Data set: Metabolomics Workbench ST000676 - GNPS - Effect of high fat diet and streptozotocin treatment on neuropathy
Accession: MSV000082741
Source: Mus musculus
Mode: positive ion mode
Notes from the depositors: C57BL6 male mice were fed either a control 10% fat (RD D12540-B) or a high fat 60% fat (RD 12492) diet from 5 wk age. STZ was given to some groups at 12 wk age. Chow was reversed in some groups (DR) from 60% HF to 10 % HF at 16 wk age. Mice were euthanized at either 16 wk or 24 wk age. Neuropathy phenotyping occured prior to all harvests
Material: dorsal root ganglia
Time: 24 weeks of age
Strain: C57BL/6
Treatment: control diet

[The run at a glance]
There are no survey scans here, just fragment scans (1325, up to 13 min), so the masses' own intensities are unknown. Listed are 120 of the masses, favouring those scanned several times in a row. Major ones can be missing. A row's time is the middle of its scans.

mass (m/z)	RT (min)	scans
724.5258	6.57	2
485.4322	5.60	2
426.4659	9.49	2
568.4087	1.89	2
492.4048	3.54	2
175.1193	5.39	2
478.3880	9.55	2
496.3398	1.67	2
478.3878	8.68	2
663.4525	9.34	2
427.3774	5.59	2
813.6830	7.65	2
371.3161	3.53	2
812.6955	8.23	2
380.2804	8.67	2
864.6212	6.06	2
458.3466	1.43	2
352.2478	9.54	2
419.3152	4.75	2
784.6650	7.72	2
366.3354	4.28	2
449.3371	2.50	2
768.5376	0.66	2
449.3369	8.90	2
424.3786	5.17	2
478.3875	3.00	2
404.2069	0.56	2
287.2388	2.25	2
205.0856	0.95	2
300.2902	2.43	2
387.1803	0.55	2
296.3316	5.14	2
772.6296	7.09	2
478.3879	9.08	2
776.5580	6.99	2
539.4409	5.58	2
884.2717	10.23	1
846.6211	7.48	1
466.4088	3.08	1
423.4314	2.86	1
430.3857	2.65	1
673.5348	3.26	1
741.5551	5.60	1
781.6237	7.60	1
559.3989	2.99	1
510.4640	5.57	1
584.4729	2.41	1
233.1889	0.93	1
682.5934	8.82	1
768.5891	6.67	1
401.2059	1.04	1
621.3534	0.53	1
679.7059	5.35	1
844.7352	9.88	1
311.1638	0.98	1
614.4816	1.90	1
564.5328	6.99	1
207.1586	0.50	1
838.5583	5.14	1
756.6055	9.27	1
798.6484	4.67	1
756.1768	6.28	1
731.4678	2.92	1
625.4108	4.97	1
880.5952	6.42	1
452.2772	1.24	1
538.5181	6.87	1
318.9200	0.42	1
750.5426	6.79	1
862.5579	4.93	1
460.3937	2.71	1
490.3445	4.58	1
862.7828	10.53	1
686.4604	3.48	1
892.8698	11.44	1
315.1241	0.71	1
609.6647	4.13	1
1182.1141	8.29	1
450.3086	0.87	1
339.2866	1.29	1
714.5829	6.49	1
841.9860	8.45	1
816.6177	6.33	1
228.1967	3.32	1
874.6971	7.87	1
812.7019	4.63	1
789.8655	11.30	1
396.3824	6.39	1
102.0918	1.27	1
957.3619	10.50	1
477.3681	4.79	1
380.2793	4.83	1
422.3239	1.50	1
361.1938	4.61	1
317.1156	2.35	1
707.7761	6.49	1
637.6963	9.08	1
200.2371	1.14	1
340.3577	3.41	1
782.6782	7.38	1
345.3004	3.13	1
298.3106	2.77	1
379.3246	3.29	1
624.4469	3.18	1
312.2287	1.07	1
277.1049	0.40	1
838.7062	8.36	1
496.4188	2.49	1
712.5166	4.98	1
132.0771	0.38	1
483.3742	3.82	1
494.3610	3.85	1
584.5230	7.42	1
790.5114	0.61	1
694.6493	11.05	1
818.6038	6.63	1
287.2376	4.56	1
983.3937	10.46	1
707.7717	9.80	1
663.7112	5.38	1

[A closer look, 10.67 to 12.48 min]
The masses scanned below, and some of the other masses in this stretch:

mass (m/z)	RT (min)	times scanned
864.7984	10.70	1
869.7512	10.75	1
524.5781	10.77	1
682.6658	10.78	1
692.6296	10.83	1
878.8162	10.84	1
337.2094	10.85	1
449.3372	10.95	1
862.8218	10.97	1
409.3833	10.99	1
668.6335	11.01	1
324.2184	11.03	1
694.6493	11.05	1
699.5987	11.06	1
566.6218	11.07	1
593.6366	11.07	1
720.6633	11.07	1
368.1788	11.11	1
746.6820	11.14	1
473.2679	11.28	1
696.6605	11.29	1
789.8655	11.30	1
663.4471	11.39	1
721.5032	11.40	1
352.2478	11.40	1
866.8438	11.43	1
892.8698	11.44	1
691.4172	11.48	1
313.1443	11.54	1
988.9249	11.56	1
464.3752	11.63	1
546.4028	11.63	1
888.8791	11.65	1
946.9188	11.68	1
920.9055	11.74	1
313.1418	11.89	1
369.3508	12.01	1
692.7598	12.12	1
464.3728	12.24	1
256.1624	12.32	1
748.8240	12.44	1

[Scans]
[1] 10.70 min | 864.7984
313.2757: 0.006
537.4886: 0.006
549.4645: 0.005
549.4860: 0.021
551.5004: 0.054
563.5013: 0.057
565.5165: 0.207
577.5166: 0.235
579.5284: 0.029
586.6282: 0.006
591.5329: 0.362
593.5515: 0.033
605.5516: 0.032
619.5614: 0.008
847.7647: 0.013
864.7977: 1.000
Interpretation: Level 3: TG 51:1 | C54H102O6 | [M+NH4]+.
Peaks:
864.7977 precursor
605.5516 C39H73O4+
593.5515 C38H73O4+
591.5329 C38H71O4+
577.5166 C37H69O4+
565.5165 C36H69O4+
563.5013 C36H67O4+
551.5004 C35H67O4+
549.4860 C35H65O4+

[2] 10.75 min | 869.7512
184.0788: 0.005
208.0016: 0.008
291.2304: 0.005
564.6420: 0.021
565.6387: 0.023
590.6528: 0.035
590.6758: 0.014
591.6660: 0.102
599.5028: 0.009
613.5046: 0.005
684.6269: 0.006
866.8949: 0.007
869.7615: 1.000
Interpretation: Appears at about the same time as scan 1, and together they fit one molecule, C54H102O6, as [M+NH4]+ there and [M+Na]+ here. The ion is then C54H102NaO6+.

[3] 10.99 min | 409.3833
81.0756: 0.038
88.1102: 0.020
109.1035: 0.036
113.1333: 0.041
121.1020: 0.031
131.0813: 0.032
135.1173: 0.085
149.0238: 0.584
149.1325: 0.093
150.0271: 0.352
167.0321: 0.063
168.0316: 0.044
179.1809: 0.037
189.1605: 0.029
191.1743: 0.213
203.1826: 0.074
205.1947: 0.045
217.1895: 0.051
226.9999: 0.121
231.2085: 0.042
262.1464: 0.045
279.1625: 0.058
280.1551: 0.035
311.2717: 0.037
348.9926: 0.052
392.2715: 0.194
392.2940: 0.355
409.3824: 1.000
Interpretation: By mass alone: 149.1325 C11H17+, 135.1173 C10H15+, 131.0813 C5H11N2O2+, 121.1020 C9H13+, 113.1333 C8H17+. No formula scored well. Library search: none.

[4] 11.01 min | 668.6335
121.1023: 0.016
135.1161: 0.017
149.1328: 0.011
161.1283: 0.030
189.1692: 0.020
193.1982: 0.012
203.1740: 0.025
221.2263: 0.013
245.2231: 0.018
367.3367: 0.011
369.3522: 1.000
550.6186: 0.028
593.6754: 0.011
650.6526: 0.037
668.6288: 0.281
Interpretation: CE 18:1, C45H78O2, [M+NH4]+; cholesteryl ester by its class-specific fragments.
Peaks:
668.6288 precursor
369.3522 C27H45+

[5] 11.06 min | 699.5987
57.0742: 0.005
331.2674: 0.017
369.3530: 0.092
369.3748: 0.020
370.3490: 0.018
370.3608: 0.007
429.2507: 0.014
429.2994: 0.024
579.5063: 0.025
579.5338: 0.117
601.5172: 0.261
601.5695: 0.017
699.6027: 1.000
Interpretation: Likely inorganic or metal-containing ion. (p = 0.80)

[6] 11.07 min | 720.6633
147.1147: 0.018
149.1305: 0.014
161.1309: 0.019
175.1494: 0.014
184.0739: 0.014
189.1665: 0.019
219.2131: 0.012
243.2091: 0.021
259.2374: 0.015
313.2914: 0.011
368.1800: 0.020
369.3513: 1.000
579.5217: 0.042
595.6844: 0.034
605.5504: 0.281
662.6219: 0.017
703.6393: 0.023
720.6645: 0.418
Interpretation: Ion formula C49H86NO2+; adduct and structure open. (p = 0.99). Likely class: Steroids and steroid derivatives.
Peaks:
720.6645 precursor
605.5504 C42H71NO+•
369.3513 C27H45+

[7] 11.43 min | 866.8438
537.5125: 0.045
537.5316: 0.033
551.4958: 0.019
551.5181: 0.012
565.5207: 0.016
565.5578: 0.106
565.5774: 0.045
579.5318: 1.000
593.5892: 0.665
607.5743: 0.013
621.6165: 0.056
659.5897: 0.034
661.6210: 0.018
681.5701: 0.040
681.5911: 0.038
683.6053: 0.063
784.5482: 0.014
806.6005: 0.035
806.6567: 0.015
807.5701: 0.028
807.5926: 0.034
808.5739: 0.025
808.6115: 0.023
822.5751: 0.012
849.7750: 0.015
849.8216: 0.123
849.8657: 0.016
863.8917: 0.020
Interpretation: Best ion formula, uncertain: C55H112NO5+.

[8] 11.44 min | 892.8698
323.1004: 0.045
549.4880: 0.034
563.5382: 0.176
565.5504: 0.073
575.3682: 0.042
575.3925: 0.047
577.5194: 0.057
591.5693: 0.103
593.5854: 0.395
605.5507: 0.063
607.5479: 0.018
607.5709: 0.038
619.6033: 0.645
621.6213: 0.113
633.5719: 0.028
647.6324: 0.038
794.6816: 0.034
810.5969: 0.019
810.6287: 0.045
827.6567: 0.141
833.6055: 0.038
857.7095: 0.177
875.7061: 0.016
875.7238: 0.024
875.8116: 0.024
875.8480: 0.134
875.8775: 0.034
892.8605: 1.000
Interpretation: Precursor loses NH3 to 875.8480. No formula scored well. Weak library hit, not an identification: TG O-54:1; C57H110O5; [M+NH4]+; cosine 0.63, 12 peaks.

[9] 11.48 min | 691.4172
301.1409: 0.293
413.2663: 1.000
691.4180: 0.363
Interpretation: Ion formula C40H60NaO8+; adduct and structure open. A better scan would help confirm this. (p = 0.91).
Peaks:
691.4180 precursor
301.1409 C16H22NaO4+

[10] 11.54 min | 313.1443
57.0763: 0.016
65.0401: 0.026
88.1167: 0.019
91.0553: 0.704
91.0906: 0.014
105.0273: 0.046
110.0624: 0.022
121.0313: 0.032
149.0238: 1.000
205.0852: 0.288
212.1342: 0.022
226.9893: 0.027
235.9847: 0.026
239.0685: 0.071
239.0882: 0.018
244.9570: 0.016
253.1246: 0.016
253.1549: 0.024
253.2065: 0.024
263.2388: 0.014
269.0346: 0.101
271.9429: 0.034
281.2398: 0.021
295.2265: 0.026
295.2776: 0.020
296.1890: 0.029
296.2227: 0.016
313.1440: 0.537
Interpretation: Tentative formulas, best first: C19H21O4+ 0.65; C16H25O4S+ 0.10. Top candidate: [M+H]+ of C19H20O4. If C19H21O4+: peaks explained: 205.0852 C12H13O3+, 149.0238 C8H5O3+, 91.0553 C7H7+. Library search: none.

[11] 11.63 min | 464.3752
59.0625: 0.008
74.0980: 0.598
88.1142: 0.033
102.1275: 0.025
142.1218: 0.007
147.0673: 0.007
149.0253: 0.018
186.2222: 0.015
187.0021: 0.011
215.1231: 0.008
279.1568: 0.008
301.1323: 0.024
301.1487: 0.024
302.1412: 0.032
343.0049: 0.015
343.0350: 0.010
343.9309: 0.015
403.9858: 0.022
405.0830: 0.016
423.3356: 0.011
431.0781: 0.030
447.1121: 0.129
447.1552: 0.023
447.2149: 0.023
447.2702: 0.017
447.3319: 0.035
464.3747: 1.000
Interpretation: Best ion formula, uncertain: C28H50NO4+. A better scan would help confirm this.

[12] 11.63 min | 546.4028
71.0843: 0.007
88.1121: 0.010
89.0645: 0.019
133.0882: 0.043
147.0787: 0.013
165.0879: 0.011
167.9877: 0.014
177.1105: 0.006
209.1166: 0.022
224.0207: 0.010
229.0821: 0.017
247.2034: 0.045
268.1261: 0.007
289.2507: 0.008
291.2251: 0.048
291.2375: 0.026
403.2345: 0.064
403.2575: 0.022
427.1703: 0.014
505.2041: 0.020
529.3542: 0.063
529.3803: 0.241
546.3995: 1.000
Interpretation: Best ion formula, uncertain: C29H56NO8+. A better scan would help confirm this.

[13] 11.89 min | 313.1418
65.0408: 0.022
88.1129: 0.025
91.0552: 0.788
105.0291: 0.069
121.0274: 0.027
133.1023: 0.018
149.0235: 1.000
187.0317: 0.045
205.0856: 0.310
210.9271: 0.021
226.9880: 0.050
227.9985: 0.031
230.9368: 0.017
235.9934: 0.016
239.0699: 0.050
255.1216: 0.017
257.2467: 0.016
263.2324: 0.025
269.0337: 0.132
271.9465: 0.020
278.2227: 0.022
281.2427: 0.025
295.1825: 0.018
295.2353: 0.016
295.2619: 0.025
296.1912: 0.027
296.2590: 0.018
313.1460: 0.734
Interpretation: [M+H]+ of C19H20O4; probably Benzyl butyl phthalate, CCCCOC(=O)c1ccccc1C(=O)OCc1ccccc1 or a near isomer. (p = 0.79). Likely class: Benzene and substituted derivatives.
Ranked candidates for C19H20O4 [M+H]+:
Benzyl butyl phthalate, CCCCOC(=O)c1ccccc1C(=O)OCc1ccccc1 (44%)
not listed (56%)
Peaks:
313.1460 precursor
239.0699 C15H11O3+
205.0856 C12H13O3+
149.0235 C8H5O3+
91.0552 C7H7+

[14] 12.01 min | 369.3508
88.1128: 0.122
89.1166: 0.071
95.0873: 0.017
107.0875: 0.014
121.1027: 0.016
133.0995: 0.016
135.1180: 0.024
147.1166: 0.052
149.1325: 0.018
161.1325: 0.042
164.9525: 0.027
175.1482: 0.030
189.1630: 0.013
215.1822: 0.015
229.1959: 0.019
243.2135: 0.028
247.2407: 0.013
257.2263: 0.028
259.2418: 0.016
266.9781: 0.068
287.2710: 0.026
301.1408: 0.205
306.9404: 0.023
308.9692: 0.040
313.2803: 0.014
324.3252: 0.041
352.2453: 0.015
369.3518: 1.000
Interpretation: Ion formula C27H45+; adduct and structure open.

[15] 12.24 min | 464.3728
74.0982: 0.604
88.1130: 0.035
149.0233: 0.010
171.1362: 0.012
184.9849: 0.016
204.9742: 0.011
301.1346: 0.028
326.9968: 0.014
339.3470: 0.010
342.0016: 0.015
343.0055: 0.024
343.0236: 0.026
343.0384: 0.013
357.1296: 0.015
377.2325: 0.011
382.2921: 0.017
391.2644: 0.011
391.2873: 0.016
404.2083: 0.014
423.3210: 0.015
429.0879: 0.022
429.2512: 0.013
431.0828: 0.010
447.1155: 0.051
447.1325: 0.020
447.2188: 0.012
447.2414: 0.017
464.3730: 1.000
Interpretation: Best ion formula, uncertain: C28H50NO4+. A better scan would help confirm this.

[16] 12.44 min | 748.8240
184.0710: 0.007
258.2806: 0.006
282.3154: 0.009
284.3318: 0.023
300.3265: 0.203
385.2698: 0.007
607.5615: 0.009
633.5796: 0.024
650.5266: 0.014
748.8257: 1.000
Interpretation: Tentative formulas, best first: C51H106NO+ 0.73. If C51H106NO+: fragment formulas: 300.3265 C19H42NO+, 284.3318 C19H42N+, 282.3154 C19H40N+. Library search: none.

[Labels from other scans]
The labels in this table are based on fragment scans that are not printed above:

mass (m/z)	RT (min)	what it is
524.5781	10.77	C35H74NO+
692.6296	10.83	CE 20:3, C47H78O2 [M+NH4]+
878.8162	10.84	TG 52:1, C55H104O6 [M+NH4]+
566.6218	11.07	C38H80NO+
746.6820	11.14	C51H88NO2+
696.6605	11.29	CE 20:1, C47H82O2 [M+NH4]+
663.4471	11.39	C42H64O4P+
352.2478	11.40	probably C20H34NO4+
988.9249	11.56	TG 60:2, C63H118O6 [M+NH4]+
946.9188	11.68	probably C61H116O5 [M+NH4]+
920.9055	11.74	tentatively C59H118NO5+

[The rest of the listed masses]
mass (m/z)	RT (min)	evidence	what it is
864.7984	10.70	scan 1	TG 51:1, C54H102O6 [M+NH4]+
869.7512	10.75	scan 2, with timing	probably [M+Na]+ of the molecule that gives 864.7984 (TG 51:1)
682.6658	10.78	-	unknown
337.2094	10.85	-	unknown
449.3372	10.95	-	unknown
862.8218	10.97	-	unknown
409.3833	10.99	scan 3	unknown
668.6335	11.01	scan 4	CE 18:1, C45H78O2 [M+NH4]+
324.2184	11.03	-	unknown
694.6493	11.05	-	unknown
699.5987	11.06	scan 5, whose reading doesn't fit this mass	unknown
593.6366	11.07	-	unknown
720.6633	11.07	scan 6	C49H86NO2+
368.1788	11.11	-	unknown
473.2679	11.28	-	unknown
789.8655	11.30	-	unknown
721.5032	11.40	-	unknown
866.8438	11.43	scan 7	tentatively C55H112NO5+
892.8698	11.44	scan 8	unknown
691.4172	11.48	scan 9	probably C40H60NaO8+
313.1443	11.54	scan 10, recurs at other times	unknown (perhaps background, or a peak's tail)
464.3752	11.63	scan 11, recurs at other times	tentatively C28H50NO4+ (perhaps background, or a peak's tail)
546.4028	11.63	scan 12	tentatively C29H56NO8+
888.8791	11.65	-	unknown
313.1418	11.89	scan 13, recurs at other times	likely Benzyl butyl phthalate or an isomer, C19H20O4 [M+H]+, usually a lab contaminant (perhaps background, or a peak's tail)
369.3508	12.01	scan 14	probably C27H45+
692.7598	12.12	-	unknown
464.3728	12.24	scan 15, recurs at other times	tentatively C28H50NO4+ (perhaps background, or a peak's tail)
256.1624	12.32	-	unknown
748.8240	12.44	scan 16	unknown

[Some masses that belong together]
- At 10.70 min, 2 masses probably come from one molecule, TG 51:1 (C54H102O6): 864.7984 [M+NH4]+ and 869.7512 [M+Na]+.